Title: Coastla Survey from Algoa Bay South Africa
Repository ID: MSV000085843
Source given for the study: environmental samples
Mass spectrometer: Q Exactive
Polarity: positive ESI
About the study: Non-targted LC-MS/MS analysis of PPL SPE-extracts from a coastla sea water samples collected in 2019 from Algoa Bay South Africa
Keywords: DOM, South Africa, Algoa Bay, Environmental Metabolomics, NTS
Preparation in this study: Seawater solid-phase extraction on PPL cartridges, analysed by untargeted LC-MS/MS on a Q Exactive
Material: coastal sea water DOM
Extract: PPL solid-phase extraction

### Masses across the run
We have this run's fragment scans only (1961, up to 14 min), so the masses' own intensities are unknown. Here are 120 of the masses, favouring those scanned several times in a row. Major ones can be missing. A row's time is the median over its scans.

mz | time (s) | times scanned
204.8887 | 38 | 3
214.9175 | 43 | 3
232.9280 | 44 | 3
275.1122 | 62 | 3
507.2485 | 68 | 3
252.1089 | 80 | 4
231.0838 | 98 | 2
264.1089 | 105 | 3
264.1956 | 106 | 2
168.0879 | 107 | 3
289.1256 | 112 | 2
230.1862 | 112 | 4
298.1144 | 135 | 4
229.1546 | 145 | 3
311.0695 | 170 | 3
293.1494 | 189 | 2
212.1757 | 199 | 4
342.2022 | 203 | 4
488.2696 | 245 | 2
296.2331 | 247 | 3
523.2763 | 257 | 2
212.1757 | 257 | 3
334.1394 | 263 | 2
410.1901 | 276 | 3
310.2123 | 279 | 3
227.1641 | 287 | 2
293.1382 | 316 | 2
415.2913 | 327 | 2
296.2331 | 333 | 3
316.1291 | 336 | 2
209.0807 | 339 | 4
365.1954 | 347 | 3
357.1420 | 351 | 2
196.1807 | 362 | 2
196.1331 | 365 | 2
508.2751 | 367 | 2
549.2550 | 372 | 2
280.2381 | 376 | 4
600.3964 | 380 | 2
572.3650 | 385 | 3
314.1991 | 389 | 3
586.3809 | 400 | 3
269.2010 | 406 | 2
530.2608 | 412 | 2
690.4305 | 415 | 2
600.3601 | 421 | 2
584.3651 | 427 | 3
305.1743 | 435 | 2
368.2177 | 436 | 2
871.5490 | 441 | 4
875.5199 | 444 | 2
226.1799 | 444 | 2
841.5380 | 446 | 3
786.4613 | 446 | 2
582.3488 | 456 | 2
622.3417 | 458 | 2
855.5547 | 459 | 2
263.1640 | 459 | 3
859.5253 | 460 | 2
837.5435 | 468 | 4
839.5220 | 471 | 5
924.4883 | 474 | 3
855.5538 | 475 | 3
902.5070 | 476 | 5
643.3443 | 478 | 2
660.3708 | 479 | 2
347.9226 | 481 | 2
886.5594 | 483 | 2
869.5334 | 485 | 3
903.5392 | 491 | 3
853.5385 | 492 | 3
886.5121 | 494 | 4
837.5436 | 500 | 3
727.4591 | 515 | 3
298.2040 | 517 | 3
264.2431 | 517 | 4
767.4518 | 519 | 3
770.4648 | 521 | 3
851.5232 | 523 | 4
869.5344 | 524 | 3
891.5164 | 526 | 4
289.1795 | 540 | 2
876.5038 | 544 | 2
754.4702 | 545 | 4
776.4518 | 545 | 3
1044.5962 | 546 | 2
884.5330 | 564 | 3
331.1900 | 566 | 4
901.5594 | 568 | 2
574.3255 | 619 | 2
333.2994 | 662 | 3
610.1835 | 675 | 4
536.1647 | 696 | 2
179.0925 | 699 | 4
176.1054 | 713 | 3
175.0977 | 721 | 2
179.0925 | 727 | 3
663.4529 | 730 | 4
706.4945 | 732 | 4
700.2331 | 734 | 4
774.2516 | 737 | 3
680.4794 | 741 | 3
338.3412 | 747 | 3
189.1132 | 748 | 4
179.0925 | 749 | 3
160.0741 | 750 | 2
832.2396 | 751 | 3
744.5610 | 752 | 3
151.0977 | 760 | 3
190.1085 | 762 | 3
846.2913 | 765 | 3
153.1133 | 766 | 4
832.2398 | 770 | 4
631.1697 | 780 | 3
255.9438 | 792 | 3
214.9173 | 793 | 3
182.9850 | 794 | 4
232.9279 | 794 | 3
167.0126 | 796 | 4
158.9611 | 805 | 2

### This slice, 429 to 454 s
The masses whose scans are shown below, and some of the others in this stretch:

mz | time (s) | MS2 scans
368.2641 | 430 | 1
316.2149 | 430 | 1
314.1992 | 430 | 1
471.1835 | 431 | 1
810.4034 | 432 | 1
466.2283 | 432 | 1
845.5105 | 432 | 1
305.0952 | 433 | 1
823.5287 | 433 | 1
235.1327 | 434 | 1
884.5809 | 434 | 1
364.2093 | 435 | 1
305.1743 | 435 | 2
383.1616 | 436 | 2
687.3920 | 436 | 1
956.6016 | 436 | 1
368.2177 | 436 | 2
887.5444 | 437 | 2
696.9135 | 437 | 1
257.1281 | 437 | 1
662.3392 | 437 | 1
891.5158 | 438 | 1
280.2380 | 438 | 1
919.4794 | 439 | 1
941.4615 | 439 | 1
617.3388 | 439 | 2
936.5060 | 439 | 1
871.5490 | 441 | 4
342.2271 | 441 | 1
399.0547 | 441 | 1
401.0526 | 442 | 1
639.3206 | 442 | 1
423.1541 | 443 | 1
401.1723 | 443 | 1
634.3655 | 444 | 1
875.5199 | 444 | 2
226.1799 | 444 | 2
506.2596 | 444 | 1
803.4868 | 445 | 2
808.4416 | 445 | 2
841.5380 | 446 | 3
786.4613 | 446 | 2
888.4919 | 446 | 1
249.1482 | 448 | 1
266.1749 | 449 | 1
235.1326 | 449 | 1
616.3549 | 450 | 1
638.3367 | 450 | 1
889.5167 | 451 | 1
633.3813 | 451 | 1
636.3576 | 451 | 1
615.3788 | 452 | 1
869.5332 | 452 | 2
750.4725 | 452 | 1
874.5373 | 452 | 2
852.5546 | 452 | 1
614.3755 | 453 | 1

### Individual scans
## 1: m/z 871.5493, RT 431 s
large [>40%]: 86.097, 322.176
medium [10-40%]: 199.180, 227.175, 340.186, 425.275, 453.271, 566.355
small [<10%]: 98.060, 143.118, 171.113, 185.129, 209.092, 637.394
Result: Low-mass fragments fit 143.118 C7H15N2O+, 98.060 C5H8NO+, 86.097 C5H12N+. Formula: undetermined. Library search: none.

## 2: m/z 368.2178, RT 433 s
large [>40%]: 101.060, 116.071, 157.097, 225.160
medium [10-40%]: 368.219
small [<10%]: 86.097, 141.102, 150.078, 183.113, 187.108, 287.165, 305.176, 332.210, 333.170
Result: Ranked ion formulas (unconfirmed): C18H30N3O5+ 0.63. If right, neutral C18H29N3O5, [M+H]+. Assuming C18H30N3O5+: fragments: 225.160 C12H21N2O2+, 157.097 C7H13N2O2+, 141.102 C7H13N2O+, 116.071 C5H10NO2+, 101.060 C5H9O2+. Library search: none.

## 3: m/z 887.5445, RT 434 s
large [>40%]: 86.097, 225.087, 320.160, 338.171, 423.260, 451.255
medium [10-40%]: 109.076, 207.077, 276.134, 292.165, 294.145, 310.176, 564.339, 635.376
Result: Low-mass fragments fit 109.076 C6H9N2+, 86.097 C5H12N+. Formula: undetermined. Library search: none.

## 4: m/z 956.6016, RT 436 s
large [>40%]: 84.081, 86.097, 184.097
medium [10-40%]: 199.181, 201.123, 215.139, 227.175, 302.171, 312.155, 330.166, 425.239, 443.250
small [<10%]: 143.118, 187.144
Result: Low-mass fragments fit 143.118 C7H15N2O+, 86.097 C5H12N+, 84.081 C5H10N+. Formula: undetermined. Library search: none.

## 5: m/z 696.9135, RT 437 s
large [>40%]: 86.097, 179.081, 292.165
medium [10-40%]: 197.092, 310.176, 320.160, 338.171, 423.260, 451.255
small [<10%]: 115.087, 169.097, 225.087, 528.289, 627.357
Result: Low-mass fragments fit 169.097 C8H13N2O2+, 115.087 C5H11N2O+, 86.097 C5H12N+. Formula: undetermined. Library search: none.

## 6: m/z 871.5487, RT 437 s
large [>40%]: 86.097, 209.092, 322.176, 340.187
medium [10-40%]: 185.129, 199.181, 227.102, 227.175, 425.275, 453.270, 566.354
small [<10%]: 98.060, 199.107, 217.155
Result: Low-mass fragments fit 98.060 C5H8NO+, 86.097 C5H12N+. Formula: undetermined. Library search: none.

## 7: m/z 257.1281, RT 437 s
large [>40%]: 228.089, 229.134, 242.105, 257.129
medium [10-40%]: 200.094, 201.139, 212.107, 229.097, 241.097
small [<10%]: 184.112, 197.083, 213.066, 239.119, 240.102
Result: Composition C15H17N2O2+; not identified further.
Assigned peaks: m/z 257.129 precursor; m/z 242.105 C14H14N2O2+•; m/z 241.097 C14H13N2O2+ (loss of CH4); m/z 240.102 C15H14NO2+ (loss of NH3); m/z 239.119 C15H15N2O+ (loss of H2O); m/z 229.134 C14H17N2O+ (loss of CO); m/z 229.097 C13H13N2O2+ (loss of C2H4); m/z 213.066 C12H9N2O2+ (loss of C3H8); m/z 212.107 C14H14NO+ (loss of CH3NO); m/z 201.139 C13H17N2+ (loss of C2O2); m/z 200.094 C12H12N2O+•; m/z 197.083 C13H11NO+•; m/z 184.112 C13H14N+ (loss of C2H3NO2)

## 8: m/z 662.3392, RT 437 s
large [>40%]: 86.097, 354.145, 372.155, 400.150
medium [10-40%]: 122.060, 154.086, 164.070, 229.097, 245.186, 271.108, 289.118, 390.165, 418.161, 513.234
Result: Low-mass fragments fit 122.060 C7H8NO+, 86.097 C5H12N+. Formula: undetermined. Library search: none.

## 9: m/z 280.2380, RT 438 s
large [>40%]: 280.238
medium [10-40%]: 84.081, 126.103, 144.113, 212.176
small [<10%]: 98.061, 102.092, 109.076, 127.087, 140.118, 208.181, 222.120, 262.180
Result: C16H30N3O+; most likely C16H29N3O as [M+H]+. No structure assigned.
Assigned peaks: m/z 280.238 precursor; m/z 212.176 C11H22N3O+ (loss of C5H8); m/z 208.181 C12H22N3+ (loss of C4H8O); m/z 144.113 C6H14N3O+ (loss of C10H16); m/z 140.118 C7H14N3+ (loss of C9H16O); m/z 127.087 C6H11N2O+ (loss of C10H19N); m/z 126.103 C6H12N3+ (loss of C10H18O); m/z 102.092 C5H12NO+ (loss of C11H18N2); m/z 84.081 C5H10N+ (loss of C11H20N2O)
Ranked candidates for C16H29N3O [M+H]+: 0.10 CC(C)=CCNC(=NCC=C(C)CO)NCC=C(C)C (in silico); 0.90 something else

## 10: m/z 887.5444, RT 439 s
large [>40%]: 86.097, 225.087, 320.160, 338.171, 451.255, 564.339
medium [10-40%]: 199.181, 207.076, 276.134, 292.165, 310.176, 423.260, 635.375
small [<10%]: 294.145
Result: Low-mass fragments fit 86.097 C5H12N+. Formula: undetermined. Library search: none.

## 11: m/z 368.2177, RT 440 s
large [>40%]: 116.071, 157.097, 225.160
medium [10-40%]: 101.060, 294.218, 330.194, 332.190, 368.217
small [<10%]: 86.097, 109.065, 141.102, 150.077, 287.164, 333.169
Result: Losses from the precursor: C2H2O3 to 294.218. Low-mass fragments fit 157.097 C7H13N2O2+, 116.071 C5H10NO2+, 101.060 C5H9O2+. Ranked ion formulas (unconfirmed): C18H30N3O5+ 0.46. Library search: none.

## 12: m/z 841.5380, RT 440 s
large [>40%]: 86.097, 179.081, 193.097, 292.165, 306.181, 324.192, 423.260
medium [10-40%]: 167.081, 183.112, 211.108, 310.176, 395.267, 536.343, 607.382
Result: Low-mass fragments fit 86.097 C5H12N+. Formula: undetermined. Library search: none.

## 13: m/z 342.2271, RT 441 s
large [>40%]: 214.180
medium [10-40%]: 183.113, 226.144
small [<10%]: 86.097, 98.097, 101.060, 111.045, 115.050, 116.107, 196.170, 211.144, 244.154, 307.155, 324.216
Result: Best ion formula, uncertain: C18H32NO5+.
Assigned peaks: m/z 244.154 C12H22NO4+ (loss of C6H10O); m/z 226.144 C12H20NO3+ (loss of C6H12O2); m/z 214.180 C12H24NO2+ (loss of C6H8O3); m/z 196.170 C12H22NO+ (loss of C6H10O4); m/z 116.107 C6H14NO+; m/z 111.045 C6H7O2+; m/z 101.060 C5H9O2+; m/z 86.097 C5H12N+

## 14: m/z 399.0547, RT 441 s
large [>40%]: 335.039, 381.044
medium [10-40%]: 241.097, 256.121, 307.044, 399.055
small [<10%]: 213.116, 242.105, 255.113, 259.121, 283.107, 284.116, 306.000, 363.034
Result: Losses from the precursor: H2O to 381.044, CH2O2 + H2O to 335.039. Ranked ion formulas (unconfirmed): C16H20BrN2O5+ 0.49. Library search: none.

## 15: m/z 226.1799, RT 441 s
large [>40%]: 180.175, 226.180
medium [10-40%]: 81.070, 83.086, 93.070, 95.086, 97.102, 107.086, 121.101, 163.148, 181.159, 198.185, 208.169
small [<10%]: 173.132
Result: Level 3: related to the [M+H-H2O]+ ion of Brassylic acid, O=C(O)CCCCCCCCCCCC(=O)O, with +HN -O (-0.9840 Da). Ion formula C13H24NO2+. Probably O replaced by NH (such as acid to amide); the site is not known. The scaffold is a hypothesis.
Assigned peaks: m/z 226.180 precursor; m/z 208.169 C13H22NO+ (loss of H2O); m/z 181.159 C12H21O+ (loss of CH3NO); m/z 180.175 C12H22N+ (loss of CH2O2); m/z 173.132 C13H17+ (loss of 2 H2O + NH3); m/z 163.148 C12H19+ (loss of CH5NO2); m/z 121.101 C9H13+ (loss of C4H11NO2); m/z 107.086 C8H11+ (loss of C5H13NO2); m/z 97.102 C7H13+ (loss of C6H11NO2); m/z 95.086 C7H11+ (loss of C6H13NO2); m/z 93.070 C7H9+ (loss of C6H15NO2); m/z 83.086 C6H11+ (loss of C7H13NO2); m/z 81.070 C6H9+ (loss of C7H15NO2)

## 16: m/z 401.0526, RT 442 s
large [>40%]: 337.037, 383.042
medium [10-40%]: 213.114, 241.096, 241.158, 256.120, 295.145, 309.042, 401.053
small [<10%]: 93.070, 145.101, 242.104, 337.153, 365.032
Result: Losses from the precursor: H2O to 383.042, CH2O2 + H2O to 337.037. Low-mass fragments fit 145.101 C11H13+, 93.070 C7H9+. Ranked ion formulas (unconfirmed): C14H20NaO8P2+ 0.28; C15H20ClNaO7P+ 0.09. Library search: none.

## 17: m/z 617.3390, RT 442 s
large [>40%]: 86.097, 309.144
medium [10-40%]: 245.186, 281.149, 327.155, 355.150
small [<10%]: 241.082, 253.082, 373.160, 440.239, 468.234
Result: Low-mass fragments fit 86.097 C5H12N+. Ranked ion formulas (unconfirmed): C28H49N4O11+ 0.10. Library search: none.

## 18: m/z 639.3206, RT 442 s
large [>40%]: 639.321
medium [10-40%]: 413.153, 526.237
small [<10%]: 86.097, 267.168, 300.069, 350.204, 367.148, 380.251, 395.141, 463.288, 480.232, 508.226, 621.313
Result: Losses from the precursor: H2O to 621.313. Low-mass fragments fit 86.097 C5H12N+. Formula: undetermined. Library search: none.

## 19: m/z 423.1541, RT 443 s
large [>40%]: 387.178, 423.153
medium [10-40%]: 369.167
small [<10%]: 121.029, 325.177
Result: C20H29ClNaO6+; most likely C20H29ClO6 as [M+Na]+. No structure assigned.
Assigned peaks: m/z 423.153 precursor; m/z 387.178 C20H28NaO6+ (loss of HCl)

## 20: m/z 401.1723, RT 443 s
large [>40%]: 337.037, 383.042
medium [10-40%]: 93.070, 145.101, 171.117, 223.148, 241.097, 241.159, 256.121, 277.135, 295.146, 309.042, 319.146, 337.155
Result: Appears at about the same time as scan 19, and together they fit one molecule, C20H29ClO6, as [M+Na]+ there and [M+H]+ here. Without that clue: Best ion formula, uncertain: C21H30KO5+.

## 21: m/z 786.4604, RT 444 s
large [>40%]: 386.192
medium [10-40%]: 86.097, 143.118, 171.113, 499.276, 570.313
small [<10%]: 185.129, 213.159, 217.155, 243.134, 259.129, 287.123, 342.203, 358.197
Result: Low-mass fragments fit 143.118 C7H15N2O+, 86.097 C5H12N+. Formula: undetermined. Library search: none.

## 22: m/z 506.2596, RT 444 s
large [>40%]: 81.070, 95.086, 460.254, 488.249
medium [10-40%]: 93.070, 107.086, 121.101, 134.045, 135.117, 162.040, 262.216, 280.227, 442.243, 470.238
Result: Best ion formula, uncertain: C23H40NO11+.
Assigned peaks: m/z 488.249 C23H38NO10+ (loss of H2O); m/z 460.254 C22H38NO9+ (loss of CH2O2); m/z 442.243 C22H36NO8+ (loss of CH2O2 + H2O); m/z 280.227 C17H30NO2+; m/z 162.040 C5H8NO5+; m/z 135.117 C10H15+; m/z 134.045 C4H8NO4+; m/z 121.101 C9H13+; m/z 107.086 C8H11+; m/z 95.086 C7H11+; m/z 93.070 C7H9+; m/z 81.070 C6H9+

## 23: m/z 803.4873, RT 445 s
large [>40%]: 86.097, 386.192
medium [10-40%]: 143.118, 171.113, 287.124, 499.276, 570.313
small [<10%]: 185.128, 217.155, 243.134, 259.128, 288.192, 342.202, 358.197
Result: Low-mass fragments fit 171.113 C8H15N2O2+, 143.118 C7H15N2O+, 86.097 C5H12N+. Formula: undetermined. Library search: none.

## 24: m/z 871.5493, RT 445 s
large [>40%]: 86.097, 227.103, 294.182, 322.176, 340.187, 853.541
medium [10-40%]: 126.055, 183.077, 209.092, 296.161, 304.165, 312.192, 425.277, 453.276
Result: Losses from the precursor: H2O to 853.541. Low-mass fragments fit 126.055 C6H8NO2+, 86.097 C5H12N+. Formula: undetermined. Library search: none.

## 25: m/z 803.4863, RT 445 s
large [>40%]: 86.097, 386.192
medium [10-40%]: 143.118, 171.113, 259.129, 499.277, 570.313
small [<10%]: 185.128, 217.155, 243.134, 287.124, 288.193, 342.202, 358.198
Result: Low-mass fragments fit 143.118 C7H15N2O+, 86.097 C5H12N+. Formula: undetermined. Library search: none.

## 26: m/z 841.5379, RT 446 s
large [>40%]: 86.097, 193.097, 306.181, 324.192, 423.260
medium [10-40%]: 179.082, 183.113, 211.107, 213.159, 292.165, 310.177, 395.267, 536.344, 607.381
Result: Low-mass fragments fit 86.097 C5H12N+. Formula: undetermined. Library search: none.

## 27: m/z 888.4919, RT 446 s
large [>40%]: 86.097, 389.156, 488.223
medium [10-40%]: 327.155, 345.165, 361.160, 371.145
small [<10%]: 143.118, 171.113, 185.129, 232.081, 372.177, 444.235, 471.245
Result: Low-mass fragments fit 171.113 C8H15N2O2+, 143.118 C7H15N2O+, 86.097 C5H12N+. Formula: undetermined. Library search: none.

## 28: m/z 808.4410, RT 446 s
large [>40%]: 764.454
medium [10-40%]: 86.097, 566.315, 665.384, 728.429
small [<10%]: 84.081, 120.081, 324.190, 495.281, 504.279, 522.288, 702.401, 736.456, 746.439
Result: Losses from the precursor: CO2 to 764.454. Low-mass fragments fit 120.081 C8H10N+, 86.097 C5H12N+, 84.081 C5H10N+. Formula: undetermined. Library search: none.

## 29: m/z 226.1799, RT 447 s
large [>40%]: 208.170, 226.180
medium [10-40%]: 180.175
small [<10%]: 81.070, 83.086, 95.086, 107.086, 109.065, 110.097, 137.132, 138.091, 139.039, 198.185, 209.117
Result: C13H24NO2+; most likely C13H23NO2 as [M+H]+. No structure assigned.
Assigned peaks: m/z 226.180 precursor; m/z 208.170 C13H22NO+ (loss of H2O); m/z 198.185 C12H24NO+ (loss of CO); m/z 180.175 C12H22N+ (loss of CH2O2); m/z 138.091 C8H12NO+ (loss of C5H12O); m/z 110.097 C7H12N+ (loss of C6H12O2); m/z 95.086 C7H11+ (loss of C6H13NO2); m/z 83.086 C6H11+ (loss of C7H13NO2)

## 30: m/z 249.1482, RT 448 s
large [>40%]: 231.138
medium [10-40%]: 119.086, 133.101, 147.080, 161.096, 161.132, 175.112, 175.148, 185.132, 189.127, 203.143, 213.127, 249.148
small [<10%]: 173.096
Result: Composition C15H21O3+; not identified further.
Assigned peaks: m/z 249.148 precursor; m/z 231.138 C15H19O2+ (loss of H2O); m/z 213.127 C15H17O+ (loss of 2 H2O); m/z 203.143 C14H19O+ (loss of CH2O2); m/z 189.127 C13H17O+ (loss of C2H4O2); m/z 185.132 C14H17+ (loss of CH2O2 + H2O); m/z 175.148 C13H19+ (loss of C2H2O3); m/z 175.112 C12H15O+ (loss of C3H6O2); m/z 173.096 C12H13O+ (loss of C3H8O2); m/z 161.132 C12H17+ (loss of C3H4O3); m/z 161.096 C11H13O+ (loss of C4H8O2); m/z 147.080 C10H11O+ (loss of C5H10O2); m/z 133.101 C10H13+ (loss of C5H8O3); m/z 119.086 C9H11+ (loss of C6H10O3)

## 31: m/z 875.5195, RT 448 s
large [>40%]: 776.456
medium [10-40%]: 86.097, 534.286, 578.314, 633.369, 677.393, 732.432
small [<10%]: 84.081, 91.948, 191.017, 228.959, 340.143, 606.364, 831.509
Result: Low-mass fragments fit 86.097 C5H12N+, 84.081 C5H10N+. Formula: undetermined. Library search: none.

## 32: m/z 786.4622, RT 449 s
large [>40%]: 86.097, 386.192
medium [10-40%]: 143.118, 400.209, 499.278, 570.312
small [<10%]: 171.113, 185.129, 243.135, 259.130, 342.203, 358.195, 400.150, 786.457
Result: Low-mass fragments fit 171.113 C8H15N2O2+, 143.118 C7H15N2O+, 86.097 C5H12N+. Formula: undetermined. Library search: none.

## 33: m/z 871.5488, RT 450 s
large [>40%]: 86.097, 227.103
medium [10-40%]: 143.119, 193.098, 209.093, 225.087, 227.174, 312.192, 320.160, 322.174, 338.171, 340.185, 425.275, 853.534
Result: Low-mass fragments fit 143.119 C7H15N2O+, 86.097 C5H12N+. Formula: undetermined. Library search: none.

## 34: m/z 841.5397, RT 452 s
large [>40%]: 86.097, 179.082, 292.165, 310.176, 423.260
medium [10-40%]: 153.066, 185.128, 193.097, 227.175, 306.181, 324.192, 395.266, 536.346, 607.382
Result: Low-mass fragments fit 153.066 C7H9N2O2+, 86.097 C5H12N+. Formula: undetermined. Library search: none.

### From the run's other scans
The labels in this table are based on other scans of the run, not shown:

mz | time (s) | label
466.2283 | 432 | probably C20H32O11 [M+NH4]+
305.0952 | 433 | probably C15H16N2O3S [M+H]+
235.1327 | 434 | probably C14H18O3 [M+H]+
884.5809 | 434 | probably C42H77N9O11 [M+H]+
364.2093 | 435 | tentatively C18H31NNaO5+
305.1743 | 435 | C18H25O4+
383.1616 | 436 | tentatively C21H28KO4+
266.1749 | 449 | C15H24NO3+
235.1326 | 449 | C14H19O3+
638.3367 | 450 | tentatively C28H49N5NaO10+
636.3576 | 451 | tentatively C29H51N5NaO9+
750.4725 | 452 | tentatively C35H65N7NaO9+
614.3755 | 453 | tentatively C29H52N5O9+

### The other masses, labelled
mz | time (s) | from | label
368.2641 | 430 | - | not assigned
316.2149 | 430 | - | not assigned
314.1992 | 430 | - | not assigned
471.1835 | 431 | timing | probably [M+Na]+ of the molecule that gives 466.2283 (C20H32O11)
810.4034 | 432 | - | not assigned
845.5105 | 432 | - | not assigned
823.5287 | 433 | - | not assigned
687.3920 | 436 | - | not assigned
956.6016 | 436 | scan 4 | not assigned
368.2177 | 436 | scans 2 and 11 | not assigned
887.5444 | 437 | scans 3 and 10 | not assigned
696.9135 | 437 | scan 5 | not assigned
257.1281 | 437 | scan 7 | C15H17N2O2+
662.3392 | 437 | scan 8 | not assigned
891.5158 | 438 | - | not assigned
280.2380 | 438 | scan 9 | probably C16H29N3O [M+H]+
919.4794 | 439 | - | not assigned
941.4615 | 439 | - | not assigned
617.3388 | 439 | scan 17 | not assigned
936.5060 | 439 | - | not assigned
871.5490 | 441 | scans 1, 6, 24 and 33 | not assigned
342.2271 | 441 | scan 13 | tentatively C18H32NO5+
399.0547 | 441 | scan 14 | not assigned
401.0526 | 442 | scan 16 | not assigned
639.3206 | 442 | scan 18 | not assigned
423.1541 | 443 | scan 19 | probably C20H29ClO6 [M+Na]+
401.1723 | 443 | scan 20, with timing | tentatively C21H30KO5+, though it may just be [M+H]+ of the molecule that gives 423.1541 (C20H29ClO6)
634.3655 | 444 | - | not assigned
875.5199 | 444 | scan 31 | not assigned
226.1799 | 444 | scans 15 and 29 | probably C13H23NO2 [M+H]+
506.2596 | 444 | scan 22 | tentatively C23H40NO11+
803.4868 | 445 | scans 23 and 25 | not assigned
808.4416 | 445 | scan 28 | not assigned
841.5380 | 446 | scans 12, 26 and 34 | not assigned
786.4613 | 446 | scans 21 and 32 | not assigned
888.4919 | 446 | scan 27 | not assigned
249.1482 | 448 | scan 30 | C15H21O3+
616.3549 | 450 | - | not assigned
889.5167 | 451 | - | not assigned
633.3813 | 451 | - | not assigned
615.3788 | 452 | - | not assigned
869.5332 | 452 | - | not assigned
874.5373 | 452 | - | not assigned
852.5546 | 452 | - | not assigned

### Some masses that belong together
- At 432 s, 2 masses probably come from one molecule, C20H32O11: 466.2283 [M+NH4]+ and 471.1835 [M+Na]+.